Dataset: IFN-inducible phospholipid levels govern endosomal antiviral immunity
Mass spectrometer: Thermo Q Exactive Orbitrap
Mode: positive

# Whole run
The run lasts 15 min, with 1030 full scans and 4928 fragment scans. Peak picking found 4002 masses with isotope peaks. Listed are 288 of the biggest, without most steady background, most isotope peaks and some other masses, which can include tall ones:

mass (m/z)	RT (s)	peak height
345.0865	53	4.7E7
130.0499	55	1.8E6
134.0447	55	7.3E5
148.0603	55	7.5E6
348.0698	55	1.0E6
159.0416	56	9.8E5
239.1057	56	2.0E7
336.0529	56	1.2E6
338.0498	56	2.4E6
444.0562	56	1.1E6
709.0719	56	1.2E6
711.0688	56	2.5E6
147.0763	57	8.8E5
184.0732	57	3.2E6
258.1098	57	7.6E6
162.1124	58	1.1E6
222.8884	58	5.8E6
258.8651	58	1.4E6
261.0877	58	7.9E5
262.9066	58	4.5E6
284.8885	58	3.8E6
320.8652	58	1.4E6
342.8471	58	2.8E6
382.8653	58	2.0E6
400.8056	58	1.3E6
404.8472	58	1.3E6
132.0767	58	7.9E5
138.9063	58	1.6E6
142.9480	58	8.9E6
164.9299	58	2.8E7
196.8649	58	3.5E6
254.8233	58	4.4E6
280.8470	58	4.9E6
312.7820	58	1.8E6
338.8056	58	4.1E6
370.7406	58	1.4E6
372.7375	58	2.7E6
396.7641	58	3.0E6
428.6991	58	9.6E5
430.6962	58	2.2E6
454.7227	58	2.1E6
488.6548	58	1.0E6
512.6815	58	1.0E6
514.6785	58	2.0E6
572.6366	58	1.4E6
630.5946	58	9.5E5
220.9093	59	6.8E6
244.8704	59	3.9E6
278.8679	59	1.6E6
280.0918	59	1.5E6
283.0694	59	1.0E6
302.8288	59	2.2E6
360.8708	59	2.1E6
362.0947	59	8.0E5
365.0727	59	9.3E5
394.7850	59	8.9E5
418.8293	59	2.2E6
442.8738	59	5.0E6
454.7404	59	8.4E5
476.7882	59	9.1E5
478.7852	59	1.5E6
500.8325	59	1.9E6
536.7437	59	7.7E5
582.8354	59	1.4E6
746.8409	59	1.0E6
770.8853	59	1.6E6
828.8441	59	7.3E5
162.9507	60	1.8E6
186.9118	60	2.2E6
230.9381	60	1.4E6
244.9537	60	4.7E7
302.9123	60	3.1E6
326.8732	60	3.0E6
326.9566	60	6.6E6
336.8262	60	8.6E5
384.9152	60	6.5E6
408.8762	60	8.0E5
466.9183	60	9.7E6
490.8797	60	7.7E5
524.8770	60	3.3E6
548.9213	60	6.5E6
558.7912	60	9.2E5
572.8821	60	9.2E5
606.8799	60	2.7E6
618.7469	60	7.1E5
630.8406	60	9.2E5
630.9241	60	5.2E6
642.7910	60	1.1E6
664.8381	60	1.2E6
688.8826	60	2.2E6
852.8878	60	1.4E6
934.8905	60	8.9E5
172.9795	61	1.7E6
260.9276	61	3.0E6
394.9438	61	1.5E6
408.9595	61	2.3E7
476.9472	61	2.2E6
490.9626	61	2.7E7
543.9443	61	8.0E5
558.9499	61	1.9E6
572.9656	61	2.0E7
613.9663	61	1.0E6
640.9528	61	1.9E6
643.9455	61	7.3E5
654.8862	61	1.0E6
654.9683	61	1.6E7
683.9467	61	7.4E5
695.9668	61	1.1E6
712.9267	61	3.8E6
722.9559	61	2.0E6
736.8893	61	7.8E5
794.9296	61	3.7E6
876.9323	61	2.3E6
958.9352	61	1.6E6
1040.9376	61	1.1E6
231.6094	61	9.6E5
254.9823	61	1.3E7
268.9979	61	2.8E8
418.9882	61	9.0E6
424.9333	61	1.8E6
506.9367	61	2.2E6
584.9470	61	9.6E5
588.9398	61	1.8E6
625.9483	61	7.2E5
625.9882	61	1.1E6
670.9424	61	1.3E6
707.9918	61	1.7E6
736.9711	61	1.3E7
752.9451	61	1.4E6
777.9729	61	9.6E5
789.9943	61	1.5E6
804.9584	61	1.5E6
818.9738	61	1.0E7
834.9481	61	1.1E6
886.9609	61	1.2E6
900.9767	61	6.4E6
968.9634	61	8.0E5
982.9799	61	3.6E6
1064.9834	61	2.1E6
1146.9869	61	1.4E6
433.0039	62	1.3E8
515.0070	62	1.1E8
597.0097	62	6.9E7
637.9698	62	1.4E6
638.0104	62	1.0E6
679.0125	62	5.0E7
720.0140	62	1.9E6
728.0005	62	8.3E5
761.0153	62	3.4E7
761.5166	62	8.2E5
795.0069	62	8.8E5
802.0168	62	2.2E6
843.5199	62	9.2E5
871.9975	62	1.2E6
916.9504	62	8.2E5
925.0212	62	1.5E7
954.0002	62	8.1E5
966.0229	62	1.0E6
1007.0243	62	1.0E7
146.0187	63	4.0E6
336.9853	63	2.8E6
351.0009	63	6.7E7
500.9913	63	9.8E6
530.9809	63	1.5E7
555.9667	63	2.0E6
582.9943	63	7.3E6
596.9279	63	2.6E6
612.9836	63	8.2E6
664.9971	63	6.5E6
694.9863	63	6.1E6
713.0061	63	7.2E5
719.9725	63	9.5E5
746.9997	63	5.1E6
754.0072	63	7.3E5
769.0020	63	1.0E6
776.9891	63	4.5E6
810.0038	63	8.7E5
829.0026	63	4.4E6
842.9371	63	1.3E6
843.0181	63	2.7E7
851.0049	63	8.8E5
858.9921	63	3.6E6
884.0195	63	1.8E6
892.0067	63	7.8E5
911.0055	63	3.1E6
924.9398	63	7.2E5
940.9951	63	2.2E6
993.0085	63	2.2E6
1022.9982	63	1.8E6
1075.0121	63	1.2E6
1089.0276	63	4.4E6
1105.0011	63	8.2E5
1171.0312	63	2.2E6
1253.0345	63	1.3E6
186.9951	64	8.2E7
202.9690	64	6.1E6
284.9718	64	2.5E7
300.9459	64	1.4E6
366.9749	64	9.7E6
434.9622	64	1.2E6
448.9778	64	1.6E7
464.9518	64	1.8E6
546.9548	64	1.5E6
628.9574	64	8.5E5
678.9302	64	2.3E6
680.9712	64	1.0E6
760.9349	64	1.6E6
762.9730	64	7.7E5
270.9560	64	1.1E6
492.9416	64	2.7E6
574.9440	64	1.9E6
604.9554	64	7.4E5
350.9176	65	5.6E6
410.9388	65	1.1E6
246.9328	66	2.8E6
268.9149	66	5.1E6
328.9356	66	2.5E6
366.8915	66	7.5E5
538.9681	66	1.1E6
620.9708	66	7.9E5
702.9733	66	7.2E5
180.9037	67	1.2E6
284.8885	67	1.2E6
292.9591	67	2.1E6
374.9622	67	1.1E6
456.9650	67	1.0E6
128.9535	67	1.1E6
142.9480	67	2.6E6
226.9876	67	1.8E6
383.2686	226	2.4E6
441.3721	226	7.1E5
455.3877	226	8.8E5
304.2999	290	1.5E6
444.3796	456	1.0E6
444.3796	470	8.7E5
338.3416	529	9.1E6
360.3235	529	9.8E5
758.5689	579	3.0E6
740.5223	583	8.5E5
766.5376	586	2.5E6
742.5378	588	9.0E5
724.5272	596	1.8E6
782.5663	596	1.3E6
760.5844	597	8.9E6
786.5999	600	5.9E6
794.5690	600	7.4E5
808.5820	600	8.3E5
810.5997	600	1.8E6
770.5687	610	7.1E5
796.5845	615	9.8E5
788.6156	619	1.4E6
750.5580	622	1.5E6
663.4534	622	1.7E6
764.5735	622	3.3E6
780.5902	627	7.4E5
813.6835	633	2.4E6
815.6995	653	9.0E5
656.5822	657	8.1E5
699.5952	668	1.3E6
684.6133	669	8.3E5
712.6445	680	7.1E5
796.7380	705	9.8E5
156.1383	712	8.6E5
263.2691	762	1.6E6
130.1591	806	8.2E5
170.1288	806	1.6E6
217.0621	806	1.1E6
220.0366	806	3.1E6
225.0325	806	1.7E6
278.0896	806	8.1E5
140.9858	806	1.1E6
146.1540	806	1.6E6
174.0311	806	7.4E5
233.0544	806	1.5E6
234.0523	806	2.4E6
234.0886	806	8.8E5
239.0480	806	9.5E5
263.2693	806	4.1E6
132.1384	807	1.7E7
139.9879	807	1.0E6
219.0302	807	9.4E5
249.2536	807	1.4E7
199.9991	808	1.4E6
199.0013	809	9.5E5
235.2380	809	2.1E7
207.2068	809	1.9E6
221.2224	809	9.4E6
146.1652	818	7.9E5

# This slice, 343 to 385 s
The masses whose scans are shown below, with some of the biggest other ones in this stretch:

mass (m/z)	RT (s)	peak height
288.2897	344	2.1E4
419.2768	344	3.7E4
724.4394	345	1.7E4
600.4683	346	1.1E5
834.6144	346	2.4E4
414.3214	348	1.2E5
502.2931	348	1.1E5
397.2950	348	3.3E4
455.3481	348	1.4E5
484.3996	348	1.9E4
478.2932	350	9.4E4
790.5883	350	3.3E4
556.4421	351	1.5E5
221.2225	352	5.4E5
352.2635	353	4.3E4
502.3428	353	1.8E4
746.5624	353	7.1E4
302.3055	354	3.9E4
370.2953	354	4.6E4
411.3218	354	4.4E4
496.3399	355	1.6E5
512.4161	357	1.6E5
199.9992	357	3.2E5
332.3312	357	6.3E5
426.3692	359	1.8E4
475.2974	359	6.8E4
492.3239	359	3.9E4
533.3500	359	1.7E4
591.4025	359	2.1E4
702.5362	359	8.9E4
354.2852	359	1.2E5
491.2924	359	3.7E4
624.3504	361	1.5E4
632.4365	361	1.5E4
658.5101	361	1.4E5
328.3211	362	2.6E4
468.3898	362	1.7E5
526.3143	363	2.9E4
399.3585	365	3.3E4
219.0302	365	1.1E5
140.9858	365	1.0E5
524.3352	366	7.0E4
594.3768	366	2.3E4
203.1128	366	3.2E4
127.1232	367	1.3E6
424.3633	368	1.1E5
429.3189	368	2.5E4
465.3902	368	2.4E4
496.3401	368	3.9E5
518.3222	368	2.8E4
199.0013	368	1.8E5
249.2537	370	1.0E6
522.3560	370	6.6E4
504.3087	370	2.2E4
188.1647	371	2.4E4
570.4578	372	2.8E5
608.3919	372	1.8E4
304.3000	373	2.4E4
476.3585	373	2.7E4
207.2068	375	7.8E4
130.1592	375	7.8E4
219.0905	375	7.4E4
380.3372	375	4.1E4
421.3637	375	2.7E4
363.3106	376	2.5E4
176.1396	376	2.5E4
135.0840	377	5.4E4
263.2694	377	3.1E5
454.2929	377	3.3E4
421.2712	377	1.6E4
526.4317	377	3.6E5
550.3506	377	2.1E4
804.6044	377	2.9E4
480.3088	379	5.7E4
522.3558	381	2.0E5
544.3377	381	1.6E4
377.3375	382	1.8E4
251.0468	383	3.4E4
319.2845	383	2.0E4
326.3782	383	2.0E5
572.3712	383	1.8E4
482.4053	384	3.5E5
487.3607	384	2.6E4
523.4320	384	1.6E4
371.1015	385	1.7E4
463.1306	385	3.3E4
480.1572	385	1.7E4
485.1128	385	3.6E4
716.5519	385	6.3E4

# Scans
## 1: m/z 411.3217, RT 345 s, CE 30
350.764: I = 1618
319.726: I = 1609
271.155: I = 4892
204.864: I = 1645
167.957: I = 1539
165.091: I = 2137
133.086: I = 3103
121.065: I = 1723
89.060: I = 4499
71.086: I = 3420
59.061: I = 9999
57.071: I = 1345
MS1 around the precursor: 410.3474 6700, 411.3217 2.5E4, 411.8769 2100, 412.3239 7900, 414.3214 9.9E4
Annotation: Best ion formula, uncertain: C23H43N2O4+. Another ion of the same compound would help confirm this.
Peak formulas, by exact mass:
- 165.091 = C10H13O2+
- 121.065 = C8H9O+
- 71.086 = C5H11+
- 59.061 = C2H7N2+
- 57.071 = C4H9+

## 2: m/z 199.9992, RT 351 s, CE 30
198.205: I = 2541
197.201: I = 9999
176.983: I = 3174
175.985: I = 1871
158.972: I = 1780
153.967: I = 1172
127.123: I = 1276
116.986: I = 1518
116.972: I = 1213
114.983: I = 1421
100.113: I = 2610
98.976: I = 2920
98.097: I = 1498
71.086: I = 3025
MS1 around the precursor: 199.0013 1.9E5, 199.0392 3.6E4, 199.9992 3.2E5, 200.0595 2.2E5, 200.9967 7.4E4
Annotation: Unknown. The spectrum may be mixed.

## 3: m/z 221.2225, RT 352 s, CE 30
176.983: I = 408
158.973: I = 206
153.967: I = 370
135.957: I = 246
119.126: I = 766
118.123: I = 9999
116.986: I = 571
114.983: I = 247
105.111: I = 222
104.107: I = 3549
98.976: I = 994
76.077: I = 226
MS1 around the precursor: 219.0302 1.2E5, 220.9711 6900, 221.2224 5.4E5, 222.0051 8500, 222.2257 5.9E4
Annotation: Fragments with one fitting formula: 118.123 C6H16NO+, 104.107 C5H14NO+. Often a marker: 104.107 (choline); isomers are possible.

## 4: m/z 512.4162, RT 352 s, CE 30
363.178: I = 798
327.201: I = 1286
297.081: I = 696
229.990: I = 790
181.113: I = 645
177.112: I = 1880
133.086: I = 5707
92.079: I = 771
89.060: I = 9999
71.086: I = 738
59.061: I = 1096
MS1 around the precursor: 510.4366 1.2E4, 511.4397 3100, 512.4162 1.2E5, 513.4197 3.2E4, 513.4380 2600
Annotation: Ion C26H58NO8+, likely [M+NH4]+ of C26H54O8; structure open.
Peak formulas, by exact mass:
- 177.112 = C8H17O4+
- 133.086 = C6H13O3+
- 89.060 = C4H9O2+
- 71.086 = C5H11+

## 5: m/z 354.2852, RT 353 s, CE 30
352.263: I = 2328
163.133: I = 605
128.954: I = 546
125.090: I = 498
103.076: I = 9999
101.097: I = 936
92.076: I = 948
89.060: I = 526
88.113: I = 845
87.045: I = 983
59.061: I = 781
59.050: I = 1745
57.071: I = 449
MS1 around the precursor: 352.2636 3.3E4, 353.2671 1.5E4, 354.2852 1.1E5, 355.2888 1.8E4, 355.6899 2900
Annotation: Ion C17H40NO6+, likely [M+NH4]+ of C17H36O6; structure open. A better scan would help confirm this.
Possible structures for C17H36O6 [M+NH4]+ (probability):
- CCCCOCCOCCOCOCCOCCOCCCC: 38%
- something else: 62%
Peak formulas, by exact mass:
- 163.133 = C8H19O3+
- 103.076 = C5H11O2+
- 101.097 = C6H13O+
- 89.060 = C4H9O2+
- 87.045 = C4H7O2+
- 59.050 = C3H7O+
- 57.071 = C4H9+

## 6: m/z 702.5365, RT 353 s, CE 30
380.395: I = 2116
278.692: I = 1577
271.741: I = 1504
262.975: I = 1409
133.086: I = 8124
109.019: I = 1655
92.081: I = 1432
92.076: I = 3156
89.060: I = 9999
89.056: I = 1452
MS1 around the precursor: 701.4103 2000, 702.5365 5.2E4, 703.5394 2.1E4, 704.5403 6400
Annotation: Best ion formula, uncertain: C35H76NO12+.
Possible structures for C35H72O12 [M+NH4]+ (probability):
- CCCCCCCCCCCCCOCCOCCOCCOCCOCCOCCOCCOCCOCCOCCOCCO: 16%
- something else: 84%
Peak formulas, by exact mass:
- 133.086 = C6H13O3+
- 89.060 = C4H9O2+

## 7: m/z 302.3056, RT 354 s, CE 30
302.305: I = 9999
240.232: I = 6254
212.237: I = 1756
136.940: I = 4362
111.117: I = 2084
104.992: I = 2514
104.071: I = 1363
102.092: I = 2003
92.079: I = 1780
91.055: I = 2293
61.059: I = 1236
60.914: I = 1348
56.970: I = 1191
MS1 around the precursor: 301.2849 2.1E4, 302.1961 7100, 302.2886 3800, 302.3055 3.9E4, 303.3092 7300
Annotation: Best ion formula, uncertain: C18H40NO2+.

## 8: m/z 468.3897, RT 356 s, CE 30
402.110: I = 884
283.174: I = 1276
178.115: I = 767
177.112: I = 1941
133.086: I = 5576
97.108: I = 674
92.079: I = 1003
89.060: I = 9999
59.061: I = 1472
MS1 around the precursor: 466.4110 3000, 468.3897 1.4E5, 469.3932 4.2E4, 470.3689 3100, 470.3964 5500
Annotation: Ion C24H54NO7+, likely [M+NH4]+ of C24H50O7; structure open. A better scan would help confirm this.
Possible structures for C24H50O7 [M+NH4]+ (probability):
- Hexaethylene glycol monododecyl ether, CCCCCCCCCCCCOCCOCCOCCOCCOCCOCCO: 10%
- CCCCCCCCCCC(C)OCCOCCOCCOCCOCCOCCO (in silico): 7%
- CC(C)CC(C)CC(CC(C)C)OCCOCCOCCOCCOCCOCCO: 3%
- something else: 80%

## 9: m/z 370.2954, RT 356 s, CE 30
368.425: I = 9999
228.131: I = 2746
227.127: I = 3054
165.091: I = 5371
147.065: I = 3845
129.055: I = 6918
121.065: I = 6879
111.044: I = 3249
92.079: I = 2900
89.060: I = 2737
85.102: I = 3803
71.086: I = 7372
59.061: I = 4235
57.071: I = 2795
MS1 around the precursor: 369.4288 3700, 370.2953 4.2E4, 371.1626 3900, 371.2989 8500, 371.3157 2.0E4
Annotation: Ion C21H40NO4+, likely [M+NH4]+ of C21H36O4; structure open.
Peak formulas, by exact mass:
- 147.065 = C6H11O4+
- 129.055 = C6H9O3+
- 121.065 = C8H9O+
- 111.044 = C6H7O2+
- 85.102 = C6H13+
- 71.086 = C5H11+
- 57.071 = C4H9+

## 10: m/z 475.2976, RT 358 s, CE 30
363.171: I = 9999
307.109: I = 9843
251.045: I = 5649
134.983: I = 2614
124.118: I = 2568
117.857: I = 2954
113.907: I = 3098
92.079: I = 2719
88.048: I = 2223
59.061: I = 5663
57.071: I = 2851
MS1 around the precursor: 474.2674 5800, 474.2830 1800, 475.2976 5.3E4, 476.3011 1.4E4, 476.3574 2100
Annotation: Best ion formula, uncertain: C28H44O4P+.

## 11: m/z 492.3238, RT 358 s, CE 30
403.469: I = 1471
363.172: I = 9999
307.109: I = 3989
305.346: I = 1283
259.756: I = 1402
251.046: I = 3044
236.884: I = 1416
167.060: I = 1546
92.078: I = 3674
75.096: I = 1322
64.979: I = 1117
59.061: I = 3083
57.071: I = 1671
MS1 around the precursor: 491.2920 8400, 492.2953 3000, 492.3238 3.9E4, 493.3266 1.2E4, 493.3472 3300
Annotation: Ion formula C28H47NO4P+; adduct and structure open. A better scan would help confirm this.

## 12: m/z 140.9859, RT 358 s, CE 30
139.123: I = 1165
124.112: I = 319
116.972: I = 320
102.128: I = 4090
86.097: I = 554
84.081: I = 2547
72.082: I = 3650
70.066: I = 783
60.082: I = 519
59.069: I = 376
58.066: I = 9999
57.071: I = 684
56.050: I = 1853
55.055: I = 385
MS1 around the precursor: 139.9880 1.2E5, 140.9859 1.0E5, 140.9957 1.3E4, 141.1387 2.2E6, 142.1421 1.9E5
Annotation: Unknown. The spectrum may be mixed.

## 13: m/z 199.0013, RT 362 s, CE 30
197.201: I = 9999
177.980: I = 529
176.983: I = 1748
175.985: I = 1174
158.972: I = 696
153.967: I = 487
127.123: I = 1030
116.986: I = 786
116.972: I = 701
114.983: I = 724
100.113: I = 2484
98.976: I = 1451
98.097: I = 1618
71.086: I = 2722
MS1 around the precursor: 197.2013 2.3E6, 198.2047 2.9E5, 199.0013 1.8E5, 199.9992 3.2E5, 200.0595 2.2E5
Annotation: No confident match or formula. The spectrum may be mixed.

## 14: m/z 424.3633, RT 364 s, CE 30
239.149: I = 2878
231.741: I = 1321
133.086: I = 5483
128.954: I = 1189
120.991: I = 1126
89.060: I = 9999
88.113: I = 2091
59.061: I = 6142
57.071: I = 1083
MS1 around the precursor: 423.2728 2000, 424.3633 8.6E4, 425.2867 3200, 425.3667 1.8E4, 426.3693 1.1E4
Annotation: Ion formula C22H50NO6+; adduct and structure open.
Peak formulas, by exact mass:
- 57.071 = C4H9+

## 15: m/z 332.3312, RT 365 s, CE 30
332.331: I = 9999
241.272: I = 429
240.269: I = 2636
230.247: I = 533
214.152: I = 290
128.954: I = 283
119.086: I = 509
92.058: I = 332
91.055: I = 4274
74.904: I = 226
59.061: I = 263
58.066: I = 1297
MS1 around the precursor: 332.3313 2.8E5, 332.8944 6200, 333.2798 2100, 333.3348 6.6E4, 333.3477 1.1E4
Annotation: [M]+ of C23H42N: Benzyl-dimethyl-tetradecylammonium, CCCCCCCCCCCCCC[N+](C)(C)Cc1ccccc1, or an isomer much like it.
Peak formulas, by exact mass:
- 332.331 = C23H42N+ (precursor)
- 240.269 = C16H34N+ (C7H8 lost)
- 119.086 = C9H11+
- 91.055 = C7H7+
- 58.066 = C3H8N+

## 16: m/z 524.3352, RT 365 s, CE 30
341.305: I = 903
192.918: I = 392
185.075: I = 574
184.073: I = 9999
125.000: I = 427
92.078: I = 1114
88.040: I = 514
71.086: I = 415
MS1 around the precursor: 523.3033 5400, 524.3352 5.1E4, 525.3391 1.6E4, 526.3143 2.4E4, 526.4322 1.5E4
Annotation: A weak lead: PC 17:0, C25H50NO8P, [M+H]+. A better scan would help confirm this.
Peak formulas, by exact mass:
- 184.073 = C5H15NO4P+
- 125.000 = C2H6O4P+
- 88.040 = C3H6NO2+
- 71.086 = C5H11+

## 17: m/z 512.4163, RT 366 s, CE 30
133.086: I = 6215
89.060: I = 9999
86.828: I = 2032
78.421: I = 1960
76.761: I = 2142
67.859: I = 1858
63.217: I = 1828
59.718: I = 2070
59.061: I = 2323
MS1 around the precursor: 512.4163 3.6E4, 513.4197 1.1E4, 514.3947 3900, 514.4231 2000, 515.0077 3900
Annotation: Tentatively Dodecylheptaglycol, CCCCCCCCCCCCOCCOCCOCCOCCOCCOCCOCCO or a related isomer (C26H54O8, [M+NH4]+). Class: Organooxygen compounds.
Peak formulas, by exact mass:
- 133.086 = C6H13O3+
- 89.060 = C4H9O2+

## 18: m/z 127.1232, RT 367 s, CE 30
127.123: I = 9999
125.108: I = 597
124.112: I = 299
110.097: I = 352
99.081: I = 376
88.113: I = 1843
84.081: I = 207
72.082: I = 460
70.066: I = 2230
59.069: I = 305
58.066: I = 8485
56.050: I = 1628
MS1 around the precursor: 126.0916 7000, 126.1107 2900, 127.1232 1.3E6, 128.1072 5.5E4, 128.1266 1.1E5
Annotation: Ion C7H15N2+, likely [M+H]+ of C7H14N2; structure open.
Peak formulas, by exact mass:
- 127.123 = C7H15N2+ (precursor)
- 110.097 = C7H12N+ (NH3 lost)
- 88.113 = C5H14N+ (C2HN lost)
- 72.082 = C4H10N+ (C3H5N lost)
- 70.066 = C4H8N+ (C3H7N lost)
- 58.066 = C3H8N+ (C4H7N lost)
- 56.050 = C3H6N+ (C4H9N lost)

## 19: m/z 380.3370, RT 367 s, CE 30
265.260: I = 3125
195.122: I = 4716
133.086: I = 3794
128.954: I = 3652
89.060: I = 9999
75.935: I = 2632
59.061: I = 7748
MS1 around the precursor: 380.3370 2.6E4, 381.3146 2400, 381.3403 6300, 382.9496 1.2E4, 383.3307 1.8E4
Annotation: Likely 3,6,9,12-Tetraoxatetracosan-1-ol, CCCCCCCCCCCCOCCOCCOCCOCCO or a close isomer (C20H42O5, [M+NH4]+).

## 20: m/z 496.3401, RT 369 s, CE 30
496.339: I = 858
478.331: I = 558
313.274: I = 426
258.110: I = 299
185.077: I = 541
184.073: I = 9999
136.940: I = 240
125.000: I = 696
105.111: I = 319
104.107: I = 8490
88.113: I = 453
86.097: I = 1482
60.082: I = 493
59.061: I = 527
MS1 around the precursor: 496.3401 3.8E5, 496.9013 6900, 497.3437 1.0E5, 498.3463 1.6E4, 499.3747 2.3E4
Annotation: Fragments are those of a lysophosphatidylcholine. Mass fits LPC 16:0, C24H50NO7P, as [M+H]+.
Peak formulas, by exact mass:
- 496.339 = C24H51NO7P+ (precursor)
- 478.331 = C24H49NO6P+ (H2O lost)
- 184.073 = C5H15NO4P+
- 125.000 = C2H6O4P+
- 104.107 = C5H14NO+
- 88.113 = C5H14N+
- 86.097 = C5H12N+
- 60.082 = C3H10N+

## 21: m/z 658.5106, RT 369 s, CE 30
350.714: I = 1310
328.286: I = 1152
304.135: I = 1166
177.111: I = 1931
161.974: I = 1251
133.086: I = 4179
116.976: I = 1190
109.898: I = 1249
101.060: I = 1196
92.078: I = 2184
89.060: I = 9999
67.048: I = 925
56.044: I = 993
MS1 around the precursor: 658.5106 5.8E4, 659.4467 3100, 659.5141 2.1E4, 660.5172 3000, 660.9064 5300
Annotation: Tentatively C13-Alcohol-10-ethoxylate, CCCCCCCCCCCCCOCCOCCOCCOCCOCCOCCOCCOCCOCCOCCO or a related isomer (C33H68O11, [M+NH4]+).
Possible structures for C33H68O11 [M+NH4]+ (probability):
- C13-Alcohol-10-ethoxylate, CCCCCCCCCCCCCOCCOCCOCCOCCOCCOCCOCCOCCOCCOCCO: 35%
- CCCCCCCOCCOCCOCCOCCOCCOCCOCCOCCOCCOCCOCCCCCC: 4%
- CCCCCCCOCCOCCOCCOCCOCC(O)COCCOCCOCCOCCOCCCCCCC: 4%
- CCCCCCCCOCCOCCOCCOCCOCCOCCOCCOCCOCCOCCOCCCCC: 3%
- something else: 54%
Peak formulas, by exact mass:
- 328.286 = C19H38NO3+
- 133.086 = C6H13O3+
- 101.060 = C5H9O2+
- 89.060 = C4H9O2+

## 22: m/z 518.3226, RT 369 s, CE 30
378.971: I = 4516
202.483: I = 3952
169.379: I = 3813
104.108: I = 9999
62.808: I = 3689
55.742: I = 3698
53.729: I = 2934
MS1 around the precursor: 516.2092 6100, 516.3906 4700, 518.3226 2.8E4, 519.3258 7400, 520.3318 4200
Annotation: Elutes with scan 20, and the two masses fit one molecule, C24H50NO7P, as [M+H]+ there and [M+Na]+ here. That would make the ion C24H50NNaO7P+.

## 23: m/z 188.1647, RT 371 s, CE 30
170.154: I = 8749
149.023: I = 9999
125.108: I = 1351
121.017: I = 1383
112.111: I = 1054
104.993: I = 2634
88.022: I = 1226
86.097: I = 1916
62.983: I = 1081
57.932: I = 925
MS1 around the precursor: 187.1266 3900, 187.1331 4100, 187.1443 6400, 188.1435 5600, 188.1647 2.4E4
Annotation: Ion formula C10H22NO2+; adduct and structure open. A better scan would help confirm this. Much of the strong signal is not assigned to this ion.

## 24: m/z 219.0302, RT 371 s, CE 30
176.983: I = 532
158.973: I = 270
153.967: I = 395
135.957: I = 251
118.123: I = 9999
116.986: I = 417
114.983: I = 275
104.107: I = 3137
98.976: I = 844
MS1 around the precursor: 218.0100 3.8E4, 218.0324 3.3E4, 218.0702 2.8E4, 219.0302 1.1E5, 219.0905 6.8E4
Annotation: Unassigned. The spectrum may be mixed.

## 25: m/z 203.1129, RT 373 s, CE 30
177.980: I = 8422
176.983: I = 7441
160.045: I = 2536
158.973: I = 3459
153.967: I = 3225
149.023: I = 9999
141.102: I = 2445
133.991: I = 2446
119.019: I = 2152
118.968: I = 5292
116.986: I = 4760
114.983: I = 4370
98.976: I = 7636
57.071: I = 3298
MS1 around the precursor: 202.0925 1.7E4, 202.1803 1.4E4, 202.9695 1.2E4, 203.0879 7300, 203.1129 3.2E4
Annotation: Unassigned. The spectrum may be mixed.

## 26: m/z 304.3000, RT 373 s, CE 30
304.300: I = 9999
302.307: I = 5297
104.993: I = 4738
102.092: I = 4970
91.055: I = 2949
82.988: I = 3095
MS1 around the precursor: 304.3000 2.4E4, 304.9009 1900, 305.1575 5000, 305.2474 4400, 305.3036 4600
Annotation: Ion formula C21H38N+; adduct and structure open. A better scan would help confirm this. Much of the strong signal is not assigned to this ion.

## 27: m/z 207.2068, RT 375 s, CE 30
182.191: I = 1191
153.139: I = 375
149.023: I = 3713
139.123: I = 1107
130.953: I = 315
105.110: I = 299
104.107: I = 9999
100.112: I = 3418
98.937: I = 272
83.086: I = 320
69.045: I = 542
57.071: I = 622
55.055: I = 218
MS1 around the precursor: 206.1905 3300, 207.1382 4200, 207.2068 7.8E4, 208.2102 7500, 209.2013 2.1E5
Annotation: The ion at 104.107 would be the monomer if this is a proton-bound dimer. Fragments with one fitting formula: 104.107 C5H14NO+. Often a marker: 104.107 (choline); isomers are possible.

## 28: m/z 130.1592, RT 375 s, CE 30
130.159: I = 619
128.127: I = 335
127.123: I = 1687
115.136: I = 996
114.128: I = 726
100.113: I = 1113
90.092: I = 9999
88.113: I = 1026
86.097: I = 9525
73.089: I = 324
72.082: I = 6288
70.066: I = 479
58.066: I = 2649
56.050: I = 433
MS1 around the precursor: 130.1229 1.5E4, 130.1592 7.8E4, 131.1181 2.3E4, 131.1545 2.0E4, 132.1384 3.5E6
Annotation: Ion formula C8H20N+; adduct and structure open.
Possible structures for C8H20N [M]+ (probability):
- diethyl-methyl-propylazanium, CCC[N+](C)(CC)CC: 6%
- Tetraethylammonium, CC[N+](CC)(CC)CC: 4%
- something else: 90%
Peak formulas, by exact mass:
- 130.159 = C8H20N+ (precursor)
- 114.128 = C7H16N+ (CH4 lost)
- 100.113 = C6H14N+ (C2H6 lost)
- 88.113 = C5H14N+ (C3H6 lost)
- 86.097 = C5H12N+ (C3H8 lost)
- 72.082 = C4H10N+ (C4H10 lost)
- 58.066 = C3H8N+ (C5H12 lost)

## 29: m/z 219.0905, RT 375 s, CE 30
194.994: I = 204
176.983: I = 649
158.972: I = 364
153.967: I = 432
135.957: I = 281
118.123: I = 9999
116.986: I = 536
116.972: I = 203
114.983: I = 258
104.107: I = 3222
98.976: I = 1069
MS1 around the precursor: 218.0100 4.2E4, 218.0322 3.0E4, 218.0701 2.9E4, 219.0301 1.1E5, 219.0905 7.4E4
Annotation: Fragments with one fitting formula: 118.123 C6H16NO+, 104.107 C5H14NO+. Often a marker: 104.107 (choline); isomers are possible. The spectrum may be mixed.

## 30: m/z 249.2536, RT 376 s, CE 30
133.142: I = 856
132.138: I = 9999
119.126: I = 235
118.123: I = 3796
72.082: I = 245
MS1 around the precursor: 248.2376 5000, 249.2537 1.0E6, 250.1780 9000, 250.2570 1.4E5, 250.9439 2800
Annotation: Fragments with one fitting formula: 132.138 C7H18NO+, 118.123 C6H16NO+.

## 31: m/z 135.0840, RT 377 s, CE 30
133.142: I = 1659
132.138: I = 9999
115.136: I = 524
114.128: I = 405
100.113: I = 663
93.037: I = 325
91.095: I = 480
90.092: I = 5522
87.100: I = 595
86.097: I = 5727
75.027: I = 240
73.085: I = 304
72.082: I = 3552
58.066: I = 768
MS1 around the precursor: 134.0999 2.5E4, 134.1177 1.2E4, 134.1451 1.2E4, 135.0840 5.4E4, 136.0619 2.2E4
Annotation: Fragments with one fitting formula: 72.082 C4H10N+.

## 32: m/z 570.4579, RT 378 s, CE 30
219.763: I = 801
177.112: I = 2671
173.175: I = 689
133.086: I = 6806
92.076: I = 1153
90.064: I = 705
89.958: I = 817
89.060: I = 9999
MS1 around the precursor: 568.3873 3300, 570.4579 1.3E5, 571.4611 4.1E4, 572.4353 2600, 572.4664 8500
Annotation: Best ion formula, uncertain: C29H64NO9+. This spectrum alone may not be enough to confirm it.
Peak formulas, by exact mass:
- 177.112 = C8H17O4+
- 133.086 = C6H13O3+
- 89.060 = C4H9O2+

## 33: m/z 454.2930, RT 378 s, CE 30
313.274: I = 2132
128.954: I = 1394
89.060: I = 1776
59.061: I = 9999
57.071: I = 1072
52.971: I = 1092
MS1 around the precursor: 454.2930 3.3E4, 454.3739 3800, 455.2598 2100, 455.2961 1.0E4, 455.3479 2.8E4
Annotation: Best ion formula, uncertain: C21H45NO7P+. Much of the strong signal is not assigned to this ion.

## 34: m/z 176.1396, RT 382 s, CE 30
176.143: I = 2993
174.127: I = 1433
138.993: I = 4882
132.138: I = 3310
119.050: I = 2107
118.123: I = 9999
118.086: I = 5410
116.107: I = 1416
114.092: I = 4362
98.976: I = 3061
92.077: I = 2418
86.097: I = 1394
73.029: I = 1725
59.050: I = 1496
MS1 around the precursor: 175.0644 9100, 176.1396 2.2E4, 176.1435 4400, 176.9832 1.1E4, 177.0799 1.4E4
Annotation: Fragments with one fitting formula: 132.138 C7H18NO+, 118.123 C6H16NO+, 118.086 C5H12NO2+, 116.107 C6H14NO+, 114.092 C6H12NO+, 86.097 C5H12N+, 59.050 C3H7O+.

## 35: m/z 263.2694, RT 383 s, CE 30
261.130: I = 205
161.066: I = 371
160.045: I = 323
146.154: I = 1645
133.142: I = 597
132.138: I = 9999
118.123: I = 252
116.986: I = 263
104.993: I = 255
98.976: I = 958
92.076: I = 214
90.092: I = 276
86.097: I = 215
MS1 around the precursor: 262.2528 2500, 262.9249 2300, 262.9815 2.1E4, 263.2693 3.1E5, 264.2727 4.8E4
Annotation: Ion C14H35N2O2+, likely [2M+H]+ of C7H17NO; structure open. Another ion of the same compound would help confirm this.
Peak formulas, by exact mass:
- 146.154 = C8H20NO+
- 132.138 = C7H18NO+

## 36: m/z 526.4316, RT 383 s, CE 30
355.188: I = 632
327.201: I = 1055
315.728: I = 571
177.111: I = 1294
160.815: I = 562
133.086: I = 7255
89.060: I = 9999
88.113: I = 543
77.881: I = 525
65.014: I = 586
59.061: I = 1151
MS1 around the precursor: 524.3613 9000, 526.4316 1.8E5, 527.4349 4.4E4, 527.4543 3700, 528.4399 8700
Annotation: Ion C27H60NO8+, likely [M+NH4]+ of C27H56O8; structure open.
Possible structures for C27H56O8 [M+NH4]+ (probability):
- CCCCCCCCCCCCCOCCOCCOCCOCCOCCOCCOCCO: 19%
- CCCCCCCCCCCC(C)OCCOCCOCCOCCOCCOCCOCCO (in silico): 10%
- something else: 71%

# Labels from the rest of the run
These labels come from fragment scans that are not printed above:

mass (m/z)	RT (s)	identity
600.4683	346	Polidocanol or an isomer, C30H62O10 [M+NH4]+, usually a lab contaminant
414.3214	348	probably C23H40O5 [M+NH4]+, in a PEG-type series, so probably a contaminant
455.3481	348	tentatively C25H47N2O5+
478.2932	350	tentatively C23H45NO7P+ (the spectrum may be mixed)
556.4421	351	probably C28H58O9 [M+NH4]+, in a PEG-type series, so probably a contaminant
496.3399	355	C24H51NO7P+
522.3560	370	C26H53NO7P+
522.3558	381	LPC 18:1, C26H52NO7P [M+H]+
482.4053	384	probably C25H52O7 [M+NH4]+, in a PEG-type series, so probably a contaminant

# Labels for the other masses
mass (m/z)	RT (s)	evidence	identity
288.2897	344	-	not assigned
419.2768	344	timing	probably [M+Na]+ of the molecule that gives 414.3214 (C23H40O5), in a PEG-type series, so probably a contaminant
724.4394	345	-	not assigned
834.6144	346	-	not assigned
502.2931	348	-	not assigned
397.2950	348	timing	probably [M+H]+ of the molecule that gives 414.3214 (C23H40O5), in a PEG-type series, so probably a contaminant
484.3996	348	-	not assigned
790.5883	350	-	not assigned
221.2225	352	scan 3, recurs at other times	not assigned (perhaps background, or a peak's tail)
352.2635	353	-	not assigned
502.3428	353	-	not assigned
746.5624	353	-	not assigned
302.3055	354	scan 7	tentatively C18H40NO2+
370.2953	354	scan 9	probably C21H36O4 [M+NH4]+
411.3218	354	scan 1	tentatively C23H43N2O4+
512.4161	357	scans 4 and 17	tentatively Dodecylheptaglycol or an isomer, C26H54O8 [M+NH4]+, usually a lab contaminant
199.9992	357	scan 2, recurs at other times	not assigned (perhaps background, or a peak's tail)
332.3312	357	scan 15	Benzyl-dimethyl-tetradecylammonium or an isomer, C23H42N [M]+, usually a lab contaminant
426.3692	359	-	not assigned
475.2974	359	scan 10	tentatively C28H44O4P+
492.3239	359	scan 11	probably C28H47NO4P+
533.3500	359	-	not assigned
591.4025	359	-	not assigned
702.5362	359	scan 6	tentatively C35H76NO12+
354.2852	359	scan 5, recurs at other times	probably C17H36O6 [M+NH4]+ (perhaps background, or a peak's tail)
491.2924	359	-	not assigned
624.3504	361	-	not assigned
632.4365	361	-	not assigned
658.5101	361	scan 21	tentatively C13-Alcohol-10-ethoxylate or an isomer, C33H68O11 [M+NH4]+, usually a lab contaminant
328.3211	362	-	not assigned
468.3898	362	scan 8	probably C24H50O7 [M+NH4]+, in a PEG-type series, so probably a contaminant
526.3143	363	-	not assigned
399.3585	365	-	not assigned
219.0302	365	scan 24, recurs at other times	not assigned (perhaps background, or a peak's tail)
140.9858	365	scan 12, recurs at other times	not assigned (perhaps background, or a peak's tail)
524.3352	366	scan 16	tentatively PC 17:0, C25H50NO8P [M+H]+
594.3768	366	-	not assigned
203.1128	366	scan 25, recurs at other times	not assigned (perhaps background, or a peak's tail)
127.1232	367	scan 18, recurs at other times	probably C7H14N2 [M+H]+ (perhaps background, or a peak's tail)
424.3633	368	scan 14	C22H50NO6+, in a PEG-type series, so probably a contaminant
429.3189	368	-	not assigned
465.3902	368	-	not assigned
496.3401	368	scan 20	LPC 16:0, C24H50NO7P [M+H]+
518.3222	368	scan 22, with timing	probably [M+Na]+ of the molecule that gives 496.3401 (LPC 16:0)
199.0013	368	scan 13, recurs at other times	not assigned (perhaps background, or a peak's tail)
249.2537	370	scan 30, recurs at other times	not assigned (perhaps background, or a peak's tail)
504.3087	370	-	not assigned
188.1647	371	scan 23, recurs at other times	probably C10H22NO2+ (the spectrum may be mixed) (perhaps background, or a peak's tail)
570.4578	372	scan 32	tentatively C29H64NO9+, in a PEG-type series, so probably a contaminant
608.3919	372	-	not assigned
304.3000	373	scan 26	probably C21H38N+ (the spectrum may be mixed)
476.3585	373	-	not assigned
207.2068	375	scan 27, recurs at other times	not assigned (perhaps background, or a peak's tail)
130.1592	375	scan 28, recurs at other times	C8H20N+ (perhaps background, or a peak's tail)
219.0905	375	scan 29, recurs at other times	not assigned (perhaps background, or a peak's tail)
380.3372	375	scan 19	likely 3,6,9,12-Tetraoxatetracosan-1-ol or an isomer, C20H42O5 [M+NH4]+, usually a lab contaminant
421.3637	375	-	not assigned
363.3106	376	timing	probably [M+H]+ of the molecule that gives 380.3372 (likely 3,6,9,12-Tetraoxatetracosan-1-ol or an isomer), usually a lab contaminant
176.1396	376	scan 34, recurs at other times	not assigned (perhaps background, or a peak's tail)
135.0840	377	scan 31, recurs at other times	not assigned (perhaps background, or a peak's tail)
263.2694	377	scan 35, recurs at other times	probably C7H17NO [2M+H]+ (perhaps background, or a peak's tail)
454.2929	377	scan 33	tentatively C21H45NO7P+ (the spectrum may be mixed)
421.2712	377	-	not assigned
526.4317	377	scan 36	probably C27H56O8 [M+NH4]+, in a PEG-type series, so probably a contaminant
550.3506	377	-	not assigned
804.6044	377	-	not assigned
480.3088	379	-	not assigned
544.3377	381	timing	probably [M+Na]+ of the molecule that gives 522.3558 (LPC 18:1)
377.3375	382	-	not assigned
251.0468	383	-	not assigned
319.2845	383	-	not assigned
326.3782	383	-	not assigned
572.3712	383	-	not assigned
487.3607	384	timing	probably [M+Na]+ of the molecule that gives 482.4053 (C25H52O7), in a PEG-type series, so probably a contaminant
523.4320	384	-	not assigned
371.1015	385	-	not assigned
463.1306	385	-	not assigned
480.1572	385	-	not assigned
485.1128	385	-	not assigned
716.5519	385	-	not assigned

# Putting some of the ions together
- At 348 s, 3 masses probably come from one molecule, C23H40O5, in a PEG-type series, so probably a contaminant: 414.3214 [M+NH4]+, 397.2950 [M+H]+ and 419.2768 [M+Na]+.
- At 368 s, 2 masses probably come from one molecule, LPC 16:0 (C24H50NO7P): 496.3401 [M+H]+ and 518.3222 [M+Na]+.
- At 375 s, 2 masses probably come from one molecule, likely 3,6,9,12-Tetraoxatetracosan-1-ol or an isomer (C20H42O5), usually a lab contaminant: 380.3372 [M+NH4]+ and 363.3106 [M+H]+.
- At 381 s, 2 masses probably come from one molecule, LPC 18:1 (C26H52NO7P): 522.3558 [M+H]+ and 544.3377 [M+Na]+.
- At 384 s, 2 masses probably come from one molecule, C25H52O7, in a PEG-type series, so probably a contaminant: 482.4053 [M+NH4]+ and 487.3607 [M+Na]+.